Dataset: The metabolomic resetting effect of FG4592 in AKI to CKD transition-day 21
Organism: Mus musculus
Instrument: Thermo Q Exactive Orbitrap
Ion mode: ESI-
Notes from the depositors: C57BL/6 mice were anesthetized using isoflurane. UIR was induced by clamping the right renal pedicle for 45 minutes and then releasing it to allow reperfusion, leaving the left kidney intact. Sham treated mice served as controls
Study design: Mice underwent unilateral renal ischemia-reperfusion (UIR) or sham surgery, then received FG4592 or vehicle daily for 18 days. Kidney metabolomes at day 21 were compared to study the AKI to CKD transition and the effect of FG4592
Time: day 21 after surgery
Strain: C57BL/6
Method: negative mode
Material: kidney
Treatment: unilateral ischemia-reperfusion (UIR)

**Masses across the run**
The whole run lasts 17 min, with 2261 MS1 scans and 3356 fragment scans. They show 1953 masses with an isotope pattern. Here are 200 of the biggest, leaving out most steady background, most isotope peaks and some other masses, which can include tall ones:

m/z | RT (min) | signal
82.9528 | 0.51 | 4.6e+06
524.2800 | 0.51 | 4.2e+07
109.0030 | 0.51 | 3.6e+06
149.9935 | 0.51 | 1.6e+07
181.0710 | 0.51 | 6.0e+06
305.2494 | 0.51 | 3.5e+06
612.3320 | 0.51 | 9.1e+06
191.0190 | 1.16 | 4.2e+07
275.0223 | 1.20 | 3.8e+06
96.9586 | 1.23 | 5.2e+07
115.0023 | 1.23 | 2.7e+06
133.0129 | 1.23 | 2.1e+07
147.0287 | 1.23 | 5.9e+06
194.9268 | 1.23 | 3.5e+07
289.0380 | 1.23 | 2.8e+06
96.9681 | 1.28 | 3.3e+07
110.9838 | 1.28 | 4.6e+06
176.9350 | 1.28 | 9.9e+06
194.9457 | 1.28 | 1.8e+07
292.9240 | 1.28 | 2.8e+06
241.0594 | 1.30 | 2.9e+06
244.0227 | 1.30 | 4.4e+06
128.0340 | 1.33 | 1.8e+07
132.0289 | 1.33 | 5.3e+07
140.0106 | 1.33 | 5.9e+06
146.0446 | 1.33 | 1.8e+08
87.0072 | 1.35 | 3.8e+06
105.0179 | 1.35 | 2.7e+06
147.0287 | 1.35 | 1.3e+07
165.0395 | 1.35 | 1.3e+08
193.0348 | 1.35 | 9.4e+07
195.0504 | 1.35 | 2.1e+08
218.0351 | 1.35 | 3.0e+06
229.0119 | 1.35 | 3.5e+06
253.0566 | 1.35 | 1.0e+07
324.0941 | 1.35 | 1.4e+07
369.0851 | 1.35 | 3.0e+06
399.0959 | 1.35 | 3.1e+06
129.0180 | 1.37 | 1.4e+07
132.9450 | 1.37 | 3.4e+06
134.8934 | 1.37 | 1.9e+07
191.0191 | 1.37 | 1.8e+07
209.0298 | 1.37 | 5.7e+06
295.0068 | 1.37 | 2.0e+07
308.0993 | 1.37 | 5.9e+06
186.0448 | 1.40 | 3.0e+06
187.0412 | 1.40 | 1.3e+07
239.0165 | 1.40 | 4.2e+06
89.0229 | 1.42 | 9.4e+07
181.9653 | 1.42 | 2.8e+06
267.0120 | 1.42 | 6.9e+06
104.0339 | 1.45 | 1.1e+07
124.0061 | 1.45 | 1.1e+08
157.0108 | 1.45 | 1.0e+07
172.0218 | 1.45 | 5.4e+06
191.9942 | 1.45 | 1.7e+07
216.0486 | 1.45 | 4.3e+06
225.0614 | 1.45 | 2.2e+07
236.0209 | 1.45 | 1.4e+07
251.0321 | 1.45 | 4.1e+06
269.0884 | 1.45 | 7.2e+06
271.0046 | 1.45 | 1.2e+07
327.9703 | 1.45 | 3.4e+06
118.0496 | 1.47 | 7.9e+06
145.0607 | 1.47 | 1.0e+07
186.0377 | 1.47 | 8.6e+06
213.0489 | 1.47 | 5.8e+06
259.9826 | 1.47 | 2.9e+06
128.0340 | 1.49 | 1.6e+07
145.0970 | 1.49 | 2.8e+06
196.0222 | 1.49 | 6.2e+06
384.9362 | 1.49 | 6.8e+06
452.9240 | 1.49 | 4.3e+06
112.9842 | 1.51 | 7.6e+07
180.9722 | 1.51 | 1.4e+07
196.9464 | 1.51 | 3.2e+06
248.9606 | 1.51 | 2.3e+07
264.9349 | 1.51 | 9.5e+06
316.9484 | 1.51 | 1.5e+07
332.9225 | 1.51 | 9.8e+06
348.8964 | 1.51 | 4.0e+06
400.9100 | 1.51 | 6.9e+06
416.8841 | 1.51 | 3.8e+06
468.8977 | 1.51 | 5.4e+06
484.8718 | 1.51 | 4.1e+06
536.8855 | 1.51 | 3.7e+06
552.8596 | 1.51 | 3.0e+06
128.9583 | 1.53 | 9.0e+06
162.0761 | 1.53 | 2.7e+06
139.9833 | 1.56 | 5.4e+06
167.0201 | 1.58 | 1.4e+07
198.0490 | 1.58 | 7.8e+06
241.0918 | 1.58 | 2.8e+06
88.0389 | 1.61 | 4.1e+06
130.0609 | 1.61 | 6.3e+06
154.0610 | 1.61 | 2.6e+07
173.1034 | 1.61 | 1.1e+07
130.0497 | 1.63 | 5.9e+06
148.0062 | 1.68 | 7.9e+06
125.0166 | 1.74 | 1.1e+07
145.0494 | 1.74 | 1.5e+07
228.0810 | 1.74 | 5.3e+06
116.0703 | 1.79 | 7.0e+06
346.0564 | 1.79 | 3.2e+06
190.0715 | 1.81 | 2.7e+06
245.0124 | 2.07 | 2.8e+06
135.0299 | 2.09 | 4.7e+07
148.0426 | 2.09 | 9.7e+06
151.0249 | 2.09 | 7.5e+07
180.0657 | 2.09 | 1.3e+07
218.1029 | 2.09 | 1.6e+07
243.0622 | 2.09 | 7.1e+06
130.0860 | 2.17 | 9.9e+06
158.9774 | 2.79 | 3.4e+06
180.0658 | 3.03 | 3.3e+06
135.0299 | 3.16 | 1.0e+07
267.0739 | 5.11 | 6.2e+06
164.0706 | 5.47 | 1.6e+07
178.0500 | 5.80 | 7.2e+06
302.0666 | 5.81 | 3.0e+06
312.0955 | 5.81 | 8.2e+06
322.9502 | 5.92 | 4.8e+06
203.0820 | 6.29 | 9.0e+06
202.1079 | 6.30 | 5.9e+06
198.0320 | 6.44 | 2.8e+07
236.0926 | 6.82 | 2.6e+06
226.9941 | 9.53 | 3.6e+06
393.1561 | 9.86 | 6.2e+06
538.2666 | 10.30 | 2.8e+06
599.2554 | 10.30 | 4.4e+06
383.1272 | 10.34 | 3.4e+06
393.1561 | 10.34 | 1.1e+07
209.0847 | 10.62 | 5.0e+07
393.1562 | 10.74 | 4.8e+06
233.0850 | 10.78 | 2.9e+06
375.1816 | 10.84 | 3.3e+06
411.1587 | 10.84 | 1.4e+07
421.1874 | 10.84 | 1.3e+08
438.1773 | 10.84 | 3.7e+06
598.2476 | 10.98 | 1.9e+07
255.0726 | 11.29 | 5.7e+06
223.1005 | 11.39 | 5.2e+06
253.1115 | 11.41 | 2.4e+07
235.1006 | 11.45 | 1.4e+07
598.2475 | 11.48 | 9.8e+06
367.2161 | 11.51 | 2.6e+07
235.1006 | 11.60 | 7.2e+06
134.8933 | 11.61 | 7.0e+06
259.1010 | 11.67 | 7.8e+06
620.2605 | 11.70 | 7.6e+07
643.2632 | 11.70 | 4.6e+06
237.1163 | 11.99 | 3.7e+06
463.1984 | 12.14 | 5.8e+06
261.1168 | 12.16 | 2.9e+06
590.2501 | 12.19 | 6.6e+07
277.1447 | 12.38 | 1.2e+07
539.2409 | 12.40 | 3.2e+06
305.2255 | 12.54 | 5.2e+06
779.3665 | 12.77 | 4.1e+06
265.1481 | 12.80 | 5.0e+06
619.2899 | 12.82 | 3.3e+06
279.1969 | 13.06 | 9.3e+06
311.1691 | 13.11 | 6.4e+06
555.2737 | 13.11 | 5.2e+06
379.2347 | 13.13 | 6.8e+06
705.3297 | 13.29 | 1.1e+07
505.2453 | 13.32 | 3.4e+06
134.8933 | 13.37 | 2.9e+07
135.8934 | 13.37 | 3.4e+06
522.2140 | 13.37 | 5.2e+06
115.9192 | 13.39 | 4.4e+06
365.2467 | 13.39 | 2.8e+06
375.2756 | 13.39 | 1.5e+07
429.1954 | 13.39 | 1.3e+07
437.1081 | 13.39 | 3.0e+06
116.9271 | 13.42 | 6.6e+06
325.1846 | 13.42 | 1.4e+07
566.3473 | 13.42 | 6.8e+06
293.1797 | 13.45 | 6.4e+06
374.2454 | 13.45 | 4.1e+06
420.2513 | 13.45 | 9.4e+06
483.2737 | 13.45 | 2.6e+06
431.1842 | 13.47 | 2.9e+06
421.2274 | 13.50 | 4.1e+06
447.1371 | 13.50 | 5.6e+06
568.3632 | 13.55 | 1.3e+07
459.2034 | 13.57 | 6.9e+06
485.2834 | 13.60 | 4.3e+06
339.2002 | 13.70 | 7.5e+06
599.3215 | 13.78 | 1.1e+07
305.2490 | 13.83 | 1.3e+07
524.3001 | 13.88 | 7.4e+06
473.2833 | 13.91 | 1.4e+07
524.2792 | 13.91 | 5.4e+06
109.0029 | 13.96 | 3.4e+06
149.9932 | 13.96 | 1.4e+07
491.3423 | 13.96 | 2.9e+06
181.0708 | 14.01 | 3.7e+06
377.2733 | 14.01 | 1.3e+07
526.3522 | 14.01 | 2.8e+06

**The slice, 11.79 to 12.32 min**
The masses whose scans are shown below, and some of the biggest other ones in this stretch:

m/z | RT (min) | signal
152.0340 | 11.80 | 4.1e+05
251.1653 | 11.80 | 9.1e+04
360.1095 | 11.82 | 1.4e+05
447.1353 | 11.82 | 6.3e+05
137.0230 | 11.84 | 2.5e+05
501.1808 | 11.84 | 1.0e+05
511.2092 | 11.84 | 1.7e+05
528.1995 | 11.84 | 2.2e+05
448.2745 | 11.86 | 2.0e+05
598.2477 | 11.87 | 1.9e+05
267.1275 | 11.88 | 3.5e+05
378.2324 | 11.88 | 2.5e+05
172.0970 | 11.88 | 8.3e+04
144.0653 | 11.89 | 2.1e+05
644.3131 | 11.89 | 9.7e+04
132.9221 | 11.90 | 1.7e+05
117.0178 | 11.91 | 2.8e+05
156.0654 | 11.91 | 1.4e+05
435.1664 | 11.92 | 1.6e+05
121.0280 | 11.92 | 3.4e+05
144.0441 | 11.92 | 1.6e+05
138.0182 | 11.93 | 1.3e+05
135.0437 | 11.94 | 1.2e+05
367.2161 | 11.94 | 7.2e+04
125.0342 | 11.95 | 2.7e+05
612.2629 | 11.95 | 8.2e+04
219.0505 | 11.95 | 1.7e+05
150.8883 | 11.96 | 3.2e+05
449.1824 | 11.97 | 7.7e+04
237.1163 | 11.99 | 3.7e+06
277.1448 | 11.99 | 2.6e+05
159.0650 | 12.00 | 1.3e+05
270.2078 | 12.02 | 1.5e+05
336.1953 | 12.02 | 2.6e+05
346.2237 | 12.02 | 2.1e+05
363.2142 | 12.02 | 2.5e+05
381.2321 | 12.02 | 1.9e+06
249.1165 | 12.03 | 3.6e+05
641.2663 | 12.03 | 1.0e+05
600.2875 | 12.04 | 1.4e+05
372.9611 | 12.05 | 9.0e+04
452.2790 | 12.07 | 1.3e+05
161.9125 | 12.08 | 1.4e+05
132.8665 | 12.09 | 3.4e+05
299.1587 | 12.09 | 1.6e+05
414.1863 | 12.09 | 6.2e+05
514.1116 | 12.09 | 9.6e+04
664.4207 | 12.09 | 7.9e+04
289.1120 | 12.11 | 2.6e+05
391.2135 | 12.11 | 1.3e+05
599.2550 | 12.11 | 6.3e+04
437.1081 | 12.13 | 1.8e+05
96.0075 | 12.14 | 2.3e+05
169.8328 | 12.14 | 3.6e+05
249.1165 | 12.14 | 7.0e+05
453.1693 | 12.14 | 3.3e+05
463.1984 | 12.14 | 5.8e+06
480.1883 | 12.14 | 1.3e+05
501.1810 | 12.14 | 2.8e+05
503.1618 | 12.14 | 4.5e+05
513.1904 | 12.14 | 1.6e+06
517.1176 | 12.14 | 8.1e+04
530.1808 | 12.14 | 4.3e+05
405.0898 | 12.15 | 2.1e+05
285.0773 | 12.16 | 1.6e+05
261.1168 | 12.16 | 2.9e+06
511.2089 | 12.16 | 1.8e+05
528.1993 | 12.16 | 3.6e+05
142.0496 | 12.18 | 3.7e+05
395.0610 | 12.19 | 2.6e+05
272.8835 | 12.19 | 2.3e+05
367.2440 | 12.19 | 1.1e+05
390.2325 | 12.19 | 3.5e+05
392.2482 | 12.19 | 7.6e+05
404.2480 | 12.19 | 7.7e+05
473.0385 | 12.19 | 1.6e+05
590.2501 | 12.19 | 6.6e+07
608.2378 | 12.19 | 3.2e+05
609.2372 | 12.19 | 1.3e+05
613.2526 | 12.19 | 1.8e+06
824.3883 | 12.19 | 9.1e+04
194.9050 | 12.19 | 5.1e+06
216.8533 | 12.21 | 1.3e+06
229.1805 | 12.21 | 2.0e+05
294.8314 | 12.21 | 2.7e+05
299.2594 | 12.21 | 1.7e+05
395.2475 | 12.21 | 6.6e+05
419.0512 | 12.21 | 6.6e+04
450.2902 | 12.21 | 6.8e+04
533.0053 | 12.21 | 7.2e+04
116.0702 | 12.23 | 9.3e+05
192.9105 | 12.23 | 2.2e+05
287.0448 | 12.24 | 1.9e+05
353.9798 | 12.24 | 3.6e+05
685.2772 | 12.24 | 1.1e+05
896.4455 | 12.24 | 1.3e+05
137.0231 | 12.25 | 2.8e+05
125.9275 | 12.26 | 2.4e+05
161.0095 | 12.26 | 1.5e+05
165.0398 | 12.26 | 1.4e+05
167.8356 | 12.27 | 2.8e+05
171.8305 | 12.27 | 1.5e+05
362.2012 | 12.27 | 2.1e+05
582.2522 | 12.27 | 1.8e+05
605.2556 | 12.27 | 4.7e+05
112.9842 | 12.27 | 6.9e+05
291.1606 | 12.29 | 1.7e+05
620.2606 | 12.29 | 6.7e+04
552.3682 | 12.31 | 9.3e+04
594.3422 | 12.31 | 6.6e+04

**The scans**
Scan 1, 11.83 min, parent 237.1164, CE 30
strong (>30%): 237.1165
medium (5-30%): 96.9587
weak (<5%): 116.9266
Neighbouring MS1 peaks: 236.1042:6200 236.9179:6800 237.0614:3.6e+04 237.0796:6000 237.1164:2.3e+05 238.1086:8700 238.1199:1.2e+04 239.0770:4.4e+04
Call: Best ion formula, uncertain: C10H21O4S-.
Annotated peaks: 96.9587 = HO4S-; 237.1165 = C10H21O4S- (precursor)

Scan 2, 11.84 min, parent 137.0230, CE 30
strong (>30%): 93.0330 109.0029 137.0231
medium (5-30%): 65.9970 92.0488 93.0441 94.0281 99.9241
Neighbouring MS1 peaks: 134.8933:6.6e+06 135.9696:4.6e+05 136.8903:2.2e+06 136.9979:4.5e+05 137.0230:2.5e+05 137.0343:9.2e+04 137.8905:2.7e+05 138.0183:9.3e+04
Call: Best ion formula, uncertain: C7H5O3-. This scan alone may not settle the call. The spectrum may be mixed.

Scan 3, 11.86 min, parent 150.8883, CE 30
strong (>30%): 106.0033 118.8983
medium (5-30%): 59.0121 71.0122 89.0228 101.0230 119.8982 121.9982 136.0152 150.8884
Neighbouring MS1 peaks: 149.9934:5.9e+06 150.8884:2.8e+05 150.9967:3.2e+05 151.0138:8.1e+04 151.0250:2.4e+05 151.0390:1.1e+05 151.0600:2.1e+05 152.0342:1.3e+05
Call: Not annotated. The spectrum may be mixed.

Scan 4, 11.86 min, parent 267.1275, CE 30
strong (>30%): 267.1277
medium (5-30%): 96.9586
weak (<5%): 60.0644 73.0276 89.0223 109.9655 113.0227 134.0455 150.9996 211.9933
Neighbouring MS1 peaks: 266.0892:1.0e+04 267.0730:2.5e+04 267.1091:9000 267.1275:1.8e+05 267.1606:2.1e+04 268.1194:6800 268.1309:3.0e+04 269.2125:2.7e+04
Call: Formula candidates: C11H23O5S-, score 0.25. By mass alone: 89.0223 C3H5O3-, 73.0276 C3H5O2-.

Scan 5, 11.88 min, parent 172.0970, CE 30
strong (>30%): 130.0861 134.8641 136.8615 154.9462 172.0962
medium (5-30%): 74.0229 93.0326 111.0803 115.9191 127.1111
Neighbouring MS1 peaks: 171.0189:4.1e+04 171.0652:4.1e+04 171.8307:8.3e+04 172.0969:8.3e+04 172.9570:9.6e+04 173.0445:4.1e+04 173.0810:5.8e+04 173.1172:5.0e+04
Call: Ion C8H14NO3-, likely [M-H]- of C8H15NO3; structure open. Some main peaks are unassigned, so the spectrum may be mixed. The spectrum may be mixed.

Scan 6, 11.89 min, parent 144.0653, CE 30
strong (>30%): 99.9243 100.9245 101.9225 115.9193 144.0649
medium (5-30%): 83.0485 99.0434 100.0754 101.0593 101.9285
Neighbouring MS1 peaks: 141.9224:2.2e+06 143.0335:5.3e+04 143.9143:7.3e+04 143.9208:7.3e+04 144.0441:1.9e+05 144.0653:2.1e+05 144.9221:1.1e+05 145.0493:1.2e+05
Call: Ion C6H10NO3-, likely [M-H]- of C6H11NO3; structure open. Some main peaks are unassigned, so the spectrum may be mixed. The spectrum may be mixed.

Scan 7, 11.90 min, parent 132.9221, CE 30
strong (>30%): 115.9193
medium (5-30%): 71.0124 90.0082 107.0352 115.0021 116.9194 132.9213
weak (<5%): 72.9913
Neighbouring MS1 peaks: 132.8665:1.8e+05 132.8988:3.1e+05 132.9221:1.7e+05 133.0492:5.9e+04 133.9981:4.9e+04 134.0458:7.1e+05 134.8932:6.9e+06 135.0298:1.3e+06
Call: Not annotated. The spectrum may be mixed.

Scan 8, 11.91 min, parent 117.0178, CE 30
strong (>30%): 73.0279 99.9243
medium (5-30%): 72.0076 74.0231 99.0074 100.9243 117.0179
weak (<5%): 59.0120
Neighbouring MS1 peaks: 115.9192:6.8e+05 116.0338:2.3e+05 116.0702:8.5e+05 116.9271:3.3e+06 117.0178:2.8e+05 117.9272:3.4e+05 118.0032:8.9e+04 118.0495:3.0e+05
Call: [M-H]- of C4H6O4; best candidate, uncertain: Succinic acid, O=C(O)CCC(=O)O. The spectrum may be mixed.

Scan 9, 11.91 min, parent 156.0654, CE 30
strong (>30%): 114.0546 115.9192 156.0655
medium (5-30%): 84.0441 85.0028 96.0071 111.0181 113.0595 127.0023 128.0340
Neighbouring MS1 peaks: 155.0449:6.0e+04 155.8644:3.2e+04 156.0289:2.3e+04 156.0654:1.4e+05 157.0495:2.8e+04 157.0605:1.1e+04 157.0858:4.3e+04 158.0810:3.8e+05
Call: Best ion formula, uncertain: C7H10NO3-.

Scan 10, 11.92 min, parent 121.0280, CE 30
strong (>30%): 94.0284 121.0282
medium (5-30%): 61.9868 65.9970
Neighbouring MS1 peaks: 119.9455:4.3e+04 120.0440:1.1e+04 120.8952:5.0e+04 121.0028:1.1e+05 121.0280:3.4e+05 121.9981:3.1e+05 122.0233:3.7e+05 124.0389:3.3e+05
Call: Best ion formula, uncertain: C7H5O2-.

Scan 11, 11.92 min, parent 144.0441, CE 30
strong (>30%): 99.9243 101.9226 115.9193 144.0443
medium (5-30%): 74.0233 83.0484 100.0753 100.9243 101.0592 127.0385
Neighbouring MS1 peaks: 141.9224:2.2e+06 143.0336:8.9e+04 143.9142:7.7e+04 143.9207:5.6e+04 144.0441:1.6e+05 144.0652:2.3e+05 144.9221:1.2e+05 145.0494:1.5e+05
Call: No confident match or formula. The spectrum may be mixed.

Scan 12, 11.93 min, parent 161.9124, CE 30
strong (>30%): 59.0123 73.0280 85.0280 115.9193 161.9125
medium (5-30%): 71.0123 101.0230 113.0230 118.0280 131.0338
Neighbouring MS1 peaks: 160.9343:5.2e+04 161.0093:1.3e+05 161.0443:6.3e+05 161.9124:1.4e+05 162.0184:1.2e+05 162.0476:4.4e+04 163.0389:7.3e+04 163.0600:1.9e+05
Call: No annotation. The spectrum may be mixed.

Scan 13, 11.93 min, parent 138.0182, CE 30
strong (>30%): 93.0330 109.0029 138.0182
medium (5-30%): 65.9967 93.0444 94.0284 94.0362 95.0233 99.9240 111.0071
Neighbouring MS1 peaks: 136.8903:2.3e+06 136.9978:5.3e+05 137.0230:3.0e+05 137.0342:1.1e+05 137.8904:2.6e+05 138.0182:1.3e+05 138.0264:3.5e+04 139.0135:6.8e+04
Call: Ion C6H4NO3-, likely [M-H]- of C6H5NO3; structure open. The spectrum may be mixed.

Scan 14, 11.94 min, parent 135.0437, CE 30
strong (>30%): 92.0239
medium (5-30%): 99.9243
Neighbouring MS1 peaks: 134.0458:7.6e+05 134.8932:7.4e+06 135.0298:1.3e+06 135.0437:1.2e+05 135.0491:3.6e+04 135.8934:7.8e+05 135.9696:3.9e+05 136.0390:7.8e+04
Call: Ion C8H7O2-, likely [M-H]- of C8H8O2; structure open. The spectrum may be mixed.

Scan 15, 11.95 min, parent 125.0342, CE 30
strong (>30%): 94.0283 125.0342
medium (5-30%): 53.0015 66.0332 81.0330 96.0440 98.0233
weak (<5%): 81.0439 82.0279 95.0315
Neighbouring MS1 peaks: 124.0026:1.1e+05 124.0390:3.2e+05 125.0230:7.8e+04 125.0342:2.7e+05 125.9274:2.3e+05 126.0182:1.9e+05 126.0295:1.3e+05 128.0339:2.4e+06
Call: Ion C5H5N2O2-, likely [M-H]- of C5H6N2O2; structure open.

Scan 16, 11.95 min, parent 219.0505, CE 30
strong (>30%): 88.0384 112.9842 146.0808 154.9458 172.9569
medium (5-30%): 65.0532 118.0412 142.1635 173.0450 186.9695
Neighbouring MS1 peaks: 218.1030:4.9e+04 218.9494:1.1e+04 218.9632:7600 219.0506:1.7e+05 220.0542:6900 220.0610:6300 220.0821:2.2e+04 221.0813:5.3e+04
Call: Mass differences fit CH2O2 to 173.0450. By mass alone: 88.0384 C3H6NO2-.

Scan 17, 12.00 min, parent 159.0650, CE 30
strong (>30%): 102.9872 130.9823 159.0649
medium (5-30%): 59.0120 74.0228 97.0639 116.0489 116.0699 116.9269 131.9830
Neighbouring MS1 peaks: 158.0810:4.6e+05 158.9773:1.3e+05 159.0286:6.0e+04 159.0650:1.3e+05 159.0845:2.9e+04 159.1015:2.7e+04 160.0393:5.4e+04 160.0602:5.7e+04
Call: Best ion formula, uncertain: C7H11O4-. The spectrum may be mixed.

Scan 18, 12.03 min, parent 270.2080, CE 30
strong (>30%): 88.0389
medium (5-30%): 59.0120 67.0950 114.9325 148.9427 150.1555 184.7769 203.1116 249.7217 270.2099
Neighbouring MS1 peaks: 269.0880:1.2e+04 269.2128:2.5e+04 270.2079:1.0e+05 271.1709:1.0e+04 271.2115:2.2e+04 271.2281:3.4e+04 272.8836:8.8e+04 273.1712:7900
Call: Formula candidates: C15H28NO3-, score 0.51. If right, neutral C15H29NO3, [M-H]-. Assuming C15H28NO3-: peaks explained: 88.0389 C3H6NO2-, 59.0120 C2H3O2-.

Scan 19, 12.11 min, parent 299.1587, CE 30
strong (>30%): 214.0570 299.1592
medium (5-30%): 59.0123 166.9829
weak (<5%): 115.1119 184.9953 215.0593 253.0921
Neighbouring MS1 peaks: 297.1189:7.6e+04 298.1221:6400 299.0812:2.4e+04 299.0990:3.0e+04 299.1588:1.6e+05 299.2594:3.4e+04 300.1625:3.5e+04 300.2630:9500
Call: Formula candidates: C14H23N2O5-, score 0.19. By mass alone: 59.0123 C2H3O2-.

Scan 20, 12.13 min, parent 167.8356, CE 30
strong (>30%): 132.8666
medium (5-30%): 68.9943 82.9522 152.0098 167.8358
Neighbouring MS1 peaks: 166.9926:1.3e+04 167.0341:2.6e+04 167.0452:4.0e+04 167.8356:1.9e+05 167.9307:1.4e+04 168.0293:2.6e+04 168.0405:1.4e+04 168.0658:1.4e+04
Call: Reads as inorganic or metal-containing ion.

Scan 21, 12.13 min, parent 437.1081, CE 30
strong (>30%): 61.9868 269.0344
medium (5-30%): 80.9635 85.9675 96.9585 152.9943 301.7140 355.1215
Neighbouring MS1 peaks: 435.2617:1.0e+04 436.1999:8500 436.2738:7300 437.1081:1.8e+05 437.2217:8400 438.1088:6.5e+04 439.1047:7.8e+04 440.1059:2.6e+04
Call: No confident match or formula.

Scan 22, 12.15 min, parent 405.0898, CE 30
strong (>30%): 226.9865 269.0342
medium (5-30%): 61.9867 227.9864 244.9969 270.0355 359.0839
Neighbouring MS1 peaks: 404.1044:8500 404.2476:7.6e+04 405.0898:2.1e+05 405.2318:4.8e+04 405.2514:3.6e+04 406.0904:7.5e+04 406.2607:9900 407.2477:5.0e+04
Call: Formula candidates: C19H21N2O4S2-, score 0.13.

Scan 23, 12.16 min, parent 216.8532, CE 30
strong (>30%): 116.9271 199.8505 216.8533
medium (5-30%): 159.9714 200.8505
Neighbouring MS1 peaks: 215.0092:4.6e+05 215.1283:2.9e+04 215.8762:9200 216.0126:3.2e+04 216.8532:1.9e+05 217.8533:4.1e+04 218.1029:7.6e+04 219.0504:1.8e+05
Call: Reads as inorganic or metal-containing ion.

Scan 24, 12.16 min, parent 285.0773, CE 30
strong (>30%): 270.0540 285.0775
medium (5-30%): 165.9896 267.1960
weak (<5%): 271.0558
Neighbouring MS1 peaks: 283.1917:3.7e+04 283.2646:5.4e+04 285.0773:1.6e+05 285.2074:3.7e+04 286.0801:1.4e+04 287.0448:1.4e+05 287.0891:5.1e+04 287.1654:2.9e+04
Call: Likely iron adduct ion: FeC13H20NONa-.

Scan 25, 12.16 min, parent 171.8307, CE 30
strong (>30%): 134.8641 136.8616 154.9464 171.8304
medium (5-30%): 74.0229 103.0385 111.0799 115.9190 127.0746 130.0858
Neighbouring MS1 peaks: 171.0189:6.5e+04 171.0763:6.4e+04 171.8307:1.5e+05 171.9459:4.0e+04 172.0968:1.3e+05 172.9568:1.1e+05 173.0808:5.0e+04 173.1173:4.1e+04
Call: Not annotated. The spectrum may be mixed.

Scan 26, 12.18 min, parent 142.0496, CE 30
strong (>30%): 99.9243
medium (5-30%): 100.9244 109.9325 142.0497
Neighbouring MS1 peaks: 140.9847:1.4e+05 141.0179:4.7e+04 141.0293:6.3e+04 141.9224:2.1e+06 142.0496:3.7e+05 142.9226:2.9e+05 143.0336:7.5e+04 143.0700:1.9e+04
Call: Reads as inorganic or metal-containing ion. The spectrum may be mixed.

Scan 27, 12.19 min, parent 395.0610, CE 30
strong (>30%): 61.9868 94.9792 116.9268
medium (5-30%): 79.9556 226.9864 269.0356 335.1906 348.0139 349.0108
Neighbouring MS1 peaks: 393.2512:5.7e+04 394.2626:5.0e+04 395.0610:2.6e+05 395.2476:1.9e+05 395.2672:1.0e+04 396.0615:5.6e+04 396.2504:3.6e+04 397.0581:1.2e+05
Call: Reads as inorganic or metal-containing ion.

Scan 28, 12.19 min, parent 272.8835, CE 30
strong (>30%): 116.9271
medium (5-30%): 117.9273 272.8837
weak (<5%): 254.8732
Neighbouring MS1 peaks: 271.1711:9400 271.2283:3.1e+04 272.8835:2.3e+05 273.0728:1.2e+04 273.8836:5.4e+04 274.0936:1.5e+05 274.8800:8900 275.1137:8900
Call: Reads as inorganic or metal-containing ion.

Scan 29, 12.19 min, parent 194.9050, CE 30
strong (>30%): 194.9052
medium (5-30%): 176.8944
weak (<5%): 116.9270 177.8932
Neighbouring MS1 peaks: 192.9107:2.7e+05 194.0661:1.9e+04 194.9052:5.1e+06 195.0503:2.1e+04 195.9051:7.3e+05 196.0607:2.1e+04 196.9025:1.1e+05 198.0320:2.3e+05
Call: Reads as inorganic or metal-containing ion.

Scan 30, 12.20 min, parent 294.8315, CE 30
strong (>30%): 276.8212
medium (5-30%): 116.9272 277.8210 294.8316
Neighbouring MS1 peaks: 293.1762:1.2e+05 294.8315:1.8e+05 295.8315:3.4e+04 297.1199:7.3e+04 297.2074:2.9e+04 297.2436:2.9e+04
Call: Reads as inorganic or metal-containing ion.

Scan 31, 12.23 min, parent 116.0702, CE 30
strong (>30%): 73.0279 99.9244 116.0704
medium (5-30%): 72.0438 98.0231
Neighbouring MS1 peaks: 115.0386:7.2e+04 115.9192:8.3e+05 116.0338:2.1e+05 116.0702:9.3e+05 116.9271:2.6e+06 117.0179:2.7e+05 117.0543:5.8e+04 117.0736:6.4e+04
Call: Ion C5H10NO2-, likely [M-H]- of C5H11NO2; structure open. The spectrum may be mixed.

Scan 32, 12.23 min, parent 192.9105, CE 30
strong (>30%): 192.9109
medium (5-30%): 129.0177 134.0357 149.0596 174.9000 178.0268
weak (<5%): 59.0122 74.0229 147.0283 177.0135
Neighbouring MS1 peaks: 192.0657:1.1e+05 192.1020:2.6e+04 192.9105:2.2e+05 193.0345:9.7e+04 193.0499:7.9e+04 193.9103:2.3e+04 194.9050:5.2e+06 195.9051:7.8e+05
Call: Mass differences fit H2O to 174.9000.

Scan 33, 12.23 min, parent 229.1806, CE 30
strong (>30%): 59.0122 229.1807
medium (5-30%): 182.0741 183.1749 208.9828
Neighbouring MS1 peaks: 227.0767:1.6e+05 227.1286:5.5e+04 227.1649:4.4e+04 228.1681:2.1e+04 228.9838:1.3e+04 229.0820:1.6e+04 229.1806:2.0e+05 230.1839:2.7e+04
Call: Best ion formula, uncertain: C13H25O3-.
Annotated peaks: 59.0122 = C2H3O2-; 183.1749 = C12H23O- (loss of CH2O2); 229.1807 = C13H25O3- (precursor)

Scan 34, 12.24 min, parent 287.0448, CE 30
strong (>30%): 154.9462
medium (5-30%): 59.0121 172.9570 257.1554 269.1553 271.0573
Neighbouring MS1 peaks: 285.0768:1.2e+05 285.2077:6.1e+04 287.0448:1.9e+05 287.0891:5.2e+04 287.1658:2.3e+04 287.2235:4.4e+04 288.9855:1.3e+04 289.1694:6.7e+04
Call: Reads as inorganic or metal-containing ion.

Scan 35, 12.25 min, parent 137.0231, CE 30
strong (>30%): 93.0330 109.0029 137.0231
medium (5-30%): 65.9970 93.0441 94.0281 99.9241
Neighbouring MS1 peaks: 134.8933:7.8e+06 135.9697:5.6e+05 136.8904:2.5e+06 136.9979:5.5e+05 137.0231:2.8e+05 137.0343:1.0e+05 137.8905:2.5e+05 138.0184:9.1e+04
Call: Ion C7H5O3-, likely [M-H]- of C7H6O3; structure open. The spectrum may be mixed.

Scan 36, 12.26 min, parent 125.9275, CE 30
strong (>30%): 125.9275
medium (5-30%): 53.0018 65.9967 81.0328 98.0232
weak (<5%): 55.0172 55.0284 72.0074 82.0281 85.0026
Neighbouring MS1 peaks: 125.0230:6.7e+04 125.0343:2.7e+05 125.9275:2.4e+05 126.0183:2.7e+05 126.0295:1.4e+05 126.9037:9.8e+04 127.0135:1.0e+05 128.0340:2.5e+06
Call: Unknown. The spectrum may be mixed.

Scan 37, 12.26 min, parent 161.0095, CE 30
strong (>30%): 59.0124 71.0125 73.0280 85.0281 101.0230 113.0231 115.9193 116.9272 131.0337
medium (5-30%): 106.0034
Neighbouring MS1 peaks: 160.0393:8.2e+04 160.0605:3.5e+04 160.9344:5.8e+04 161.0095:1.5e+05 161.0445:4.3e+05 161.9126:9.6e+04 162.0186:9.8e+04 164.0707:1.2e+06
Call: By mass alone: 73.0280 C3H5O2-, 71.0125 C3H3O2-, 59.0124 C2H3O2-. The spectrum may be mixed.

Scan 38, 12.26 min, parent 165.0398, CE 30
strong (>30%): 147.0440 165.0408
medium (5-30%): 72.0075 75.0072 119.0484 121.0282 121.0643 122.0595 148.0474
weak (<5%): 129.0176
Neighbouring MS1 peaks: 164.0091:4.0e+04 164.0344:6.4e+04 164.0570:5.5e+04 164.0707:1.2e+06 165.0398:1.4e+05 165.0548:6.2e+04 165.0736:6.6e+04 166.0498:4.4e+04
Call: Ion formula C5H9O6-; adduct and structure open. The spectrum may be mixed.

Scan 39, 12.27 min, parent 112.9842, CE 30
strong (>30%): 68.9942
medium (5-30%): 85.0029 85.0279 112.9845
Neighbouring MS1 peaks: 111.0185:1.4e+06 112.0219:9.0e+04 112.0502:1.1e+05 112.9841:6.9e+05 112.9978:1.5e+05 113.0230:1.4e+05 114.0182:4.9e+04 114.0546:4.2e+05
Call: [M-H]- of C2HF3O2, probably Trifluoroacetic acid, O=C(O)C(F)(F)F. Class: Carboxylic acids and derivatives. This scan alone may not settle the call.
Annotated peaks: 68.9942 = CF3- (loss of CO2); 112.9845 = C2F3O2- (precursor)
Candidates for C2HF3O2 [M-H]-, with the chance of each: 77% Trifluoroacetic acid, O=C(O)C(F)(F)F; 23% none of these

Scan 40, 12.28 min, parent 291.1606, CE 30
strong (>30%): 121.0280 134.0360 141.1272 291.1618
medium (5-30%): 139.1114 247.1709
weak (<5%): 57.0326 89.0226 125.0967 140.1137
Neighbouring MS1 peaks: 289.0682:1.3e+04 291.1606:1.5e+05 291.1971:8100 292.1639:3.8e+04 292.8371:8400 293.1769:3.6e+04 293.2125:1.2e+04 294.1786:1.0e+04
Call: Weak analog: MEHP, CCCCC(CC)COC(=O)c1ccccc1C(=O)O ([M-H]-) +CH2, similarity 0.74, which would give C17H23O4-. Formula candidates: C17H23O4-, score 0.75; C14H27O4S-, score 0.10. If right, neutral C17H24O4, [M-H]-. Assuming C17H23O4-: assigned product ions: 247.1709 C16H23O2-, 141.1272 C9H17O-, 139.1114 C9H15O-, 125.0967 C8H13O-, 121.0280 C7H5O2-, 89.0226 C3H5O3-, 57.0326 C3H5O-. Mass differences fit CO2 to 247.1709.

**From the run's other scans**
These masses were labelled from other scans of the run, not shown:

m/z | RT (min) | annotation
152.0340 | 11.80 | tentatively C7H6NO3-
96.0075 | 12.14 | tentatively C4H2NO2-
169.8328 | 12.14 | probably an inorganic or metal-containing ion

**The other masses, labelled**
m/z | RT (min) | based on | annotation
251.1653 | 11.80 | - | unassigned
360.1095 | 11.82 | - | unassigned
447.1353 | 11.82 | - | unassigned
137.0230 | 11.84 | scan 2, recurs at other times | tentatively C7H5O3- (the spectrum may be mixed) (perhaps background, or a peak's tail)
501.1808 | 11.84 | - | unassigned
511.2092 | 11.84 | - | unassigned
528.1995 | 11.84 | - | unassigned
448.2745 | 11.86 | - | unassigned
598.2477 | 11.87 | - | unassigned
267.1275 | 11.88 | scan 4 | unassigned
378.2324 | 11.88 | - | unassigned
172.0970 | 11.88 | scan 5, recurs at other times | probably C8H15NO3 [M-H]- (the spectrum may be mixed) (perhaps background, or a peak's tail)
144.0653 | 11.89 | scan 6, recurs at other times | probably C6H11NO3 [M-H]- (the spectrum may be mixed) (perhaps background, or a peak's tail)
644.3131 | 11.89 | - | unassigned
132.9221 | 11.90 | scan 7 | unassigned
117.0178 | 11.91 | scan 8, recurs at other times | tentatively Succinic acid, C4H6O4 [M-H]- (the spectrum may be mixed) (perhaps background, or a peak's tail)
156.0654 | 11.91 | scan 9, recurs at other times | tentatively C7H10NO3- (perhaps background, or a peak's tail)
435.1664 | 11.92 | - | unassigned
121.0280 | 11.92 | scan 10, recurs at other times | tentatively C7H5O2- (perhaps background, or a peak's tail)
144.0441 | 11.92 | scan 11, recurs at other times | unassigned (perhaps background, or a peak's tail)
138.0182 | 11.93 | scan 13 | probably C6H5NO3 [M-H]- (the spectrum may be mixed)
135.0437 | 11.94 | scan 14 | probably C8H8O2 [M-H]- (the spectrum may be mixed)
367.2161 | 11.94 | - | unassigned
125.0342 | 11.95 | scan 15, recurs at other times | probably C5H6N2O2 [M-H]- (perhaps background, or a peak's tail)
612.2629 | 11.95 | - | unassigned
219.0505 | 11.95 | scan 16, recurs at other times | unassigned (perhaps background, or a peak's tail)
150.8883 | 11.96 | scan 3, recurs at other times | unassigned (perhaps background, or a peak's tail)
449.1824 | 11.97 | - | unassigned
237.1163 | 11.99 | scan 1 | tentatively C10H21O4S-
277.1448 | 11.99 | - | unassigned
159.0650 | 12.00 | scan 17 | tentatively C7H11O4- (the spectrum may be mixed)
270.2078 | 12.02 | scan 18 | unassigned
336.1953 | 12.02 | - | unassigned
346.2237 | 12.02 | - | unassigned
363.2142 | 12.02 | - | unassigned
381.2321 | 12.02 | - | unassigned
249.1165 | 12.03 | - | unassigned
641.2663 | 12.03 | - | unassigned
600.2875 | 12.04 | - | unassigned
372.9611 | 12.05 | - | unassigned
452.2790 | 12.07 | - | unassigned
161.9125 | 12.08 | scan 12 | unassigned
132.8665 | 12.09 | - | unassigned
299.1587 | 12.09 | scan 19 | unassigned
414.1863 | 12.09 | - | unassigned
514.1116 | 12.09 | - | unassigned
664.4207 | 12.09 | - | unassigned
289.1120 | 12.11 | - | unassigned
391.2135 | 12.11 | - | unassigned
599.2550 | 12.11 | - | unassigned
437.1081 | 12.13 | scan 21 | unassigned
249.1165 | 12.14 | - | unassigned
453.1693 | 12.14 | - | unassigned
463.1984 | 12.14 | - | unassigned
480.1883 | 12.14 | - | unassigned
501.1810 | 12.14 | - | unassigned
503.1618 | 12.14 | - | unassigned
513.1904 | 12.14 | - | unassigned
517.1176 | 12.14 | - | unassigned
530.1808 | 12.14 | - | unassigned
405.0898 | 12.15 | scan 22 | unassigned
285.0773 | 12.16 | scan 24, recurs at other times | probably an iron adduct ion (perhaps background, or a peak's tail)
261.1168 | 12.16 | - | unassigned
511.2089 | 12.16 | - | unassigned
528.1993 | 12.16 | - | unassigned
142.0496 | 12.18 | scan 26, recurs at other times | probably an inorganic or metal-containing ion (perhaps background, or a peak's tail)
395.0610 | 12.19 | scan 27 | probably an inorganic or metal-containing ion
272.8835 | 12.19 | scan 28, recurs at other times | probably an inorganic or metal-containing ion (perhaps background, or a peak's tail)
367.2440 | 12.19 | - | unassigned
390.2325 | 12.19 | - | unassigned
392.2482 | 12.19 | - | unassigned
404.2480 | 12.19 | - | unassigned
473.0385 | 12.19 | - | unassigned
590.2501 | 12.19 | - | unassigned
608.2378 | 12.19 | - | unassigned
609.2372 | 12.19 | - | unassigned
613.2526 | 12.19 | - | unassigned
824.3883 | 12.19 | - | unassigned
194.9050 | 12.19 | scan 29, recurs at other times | probably an inorganic or metal-containing ion (perhaps background, or a peak's tail)
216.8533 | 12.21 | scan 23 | probably an inorganic or metal-containing ion
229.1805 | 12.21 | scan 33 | tentatively C13H25O3-
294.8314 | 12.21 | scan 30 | probably an inorganic or metal-containing ion
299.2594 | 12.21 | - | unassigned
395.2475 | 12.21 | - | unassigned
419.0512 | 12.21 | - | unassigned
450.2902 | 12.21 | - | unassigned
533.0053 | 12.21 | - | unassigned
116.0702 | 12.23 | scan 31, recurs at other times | probably C5H11NO2 [M-H]- (the spectrum may be mixed) (perhaps background, or a peak's tail)
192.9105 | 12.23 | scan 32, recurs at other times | unassigned (perhaps background, or a peak's tail)
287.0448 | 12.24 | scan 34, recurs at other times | probably an inorganic or metal-containing ion (perhaps background, or a peak's tail)
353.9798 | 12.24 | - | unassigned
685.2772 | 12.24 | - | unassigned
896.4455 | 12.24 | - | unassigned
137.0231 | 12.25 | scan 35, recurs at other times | probably C7H6O3 [M-H]- (the spectrum may be mixed) (perhaps background, or a peak's tail)
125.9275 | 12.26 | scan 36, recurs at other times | unassigned (perhaps background, or a peak's tail)
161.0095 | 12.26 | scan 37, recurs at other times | unassigned (perhaps background, or a peak's tail)
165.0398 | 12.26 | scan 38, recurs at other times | probably C5H9O6- (the spectrum may be mixed) (perhaps background, or a peak's tail)
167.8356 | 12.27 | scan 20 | probably an inorganic or metal-containing ion
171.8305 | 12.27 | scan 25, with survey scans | probably an isotope peak of 169.8328
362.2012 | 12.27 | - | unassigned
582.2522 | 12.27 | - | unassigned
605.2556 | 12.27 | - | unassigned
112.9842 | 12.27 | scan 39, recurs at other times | likely Trifluoroacetic acid, C2HF3O2 [M-H]-, usually a lab contaminant (perhaps background, or a peak's tail)
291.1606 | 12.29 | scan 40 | unassigned
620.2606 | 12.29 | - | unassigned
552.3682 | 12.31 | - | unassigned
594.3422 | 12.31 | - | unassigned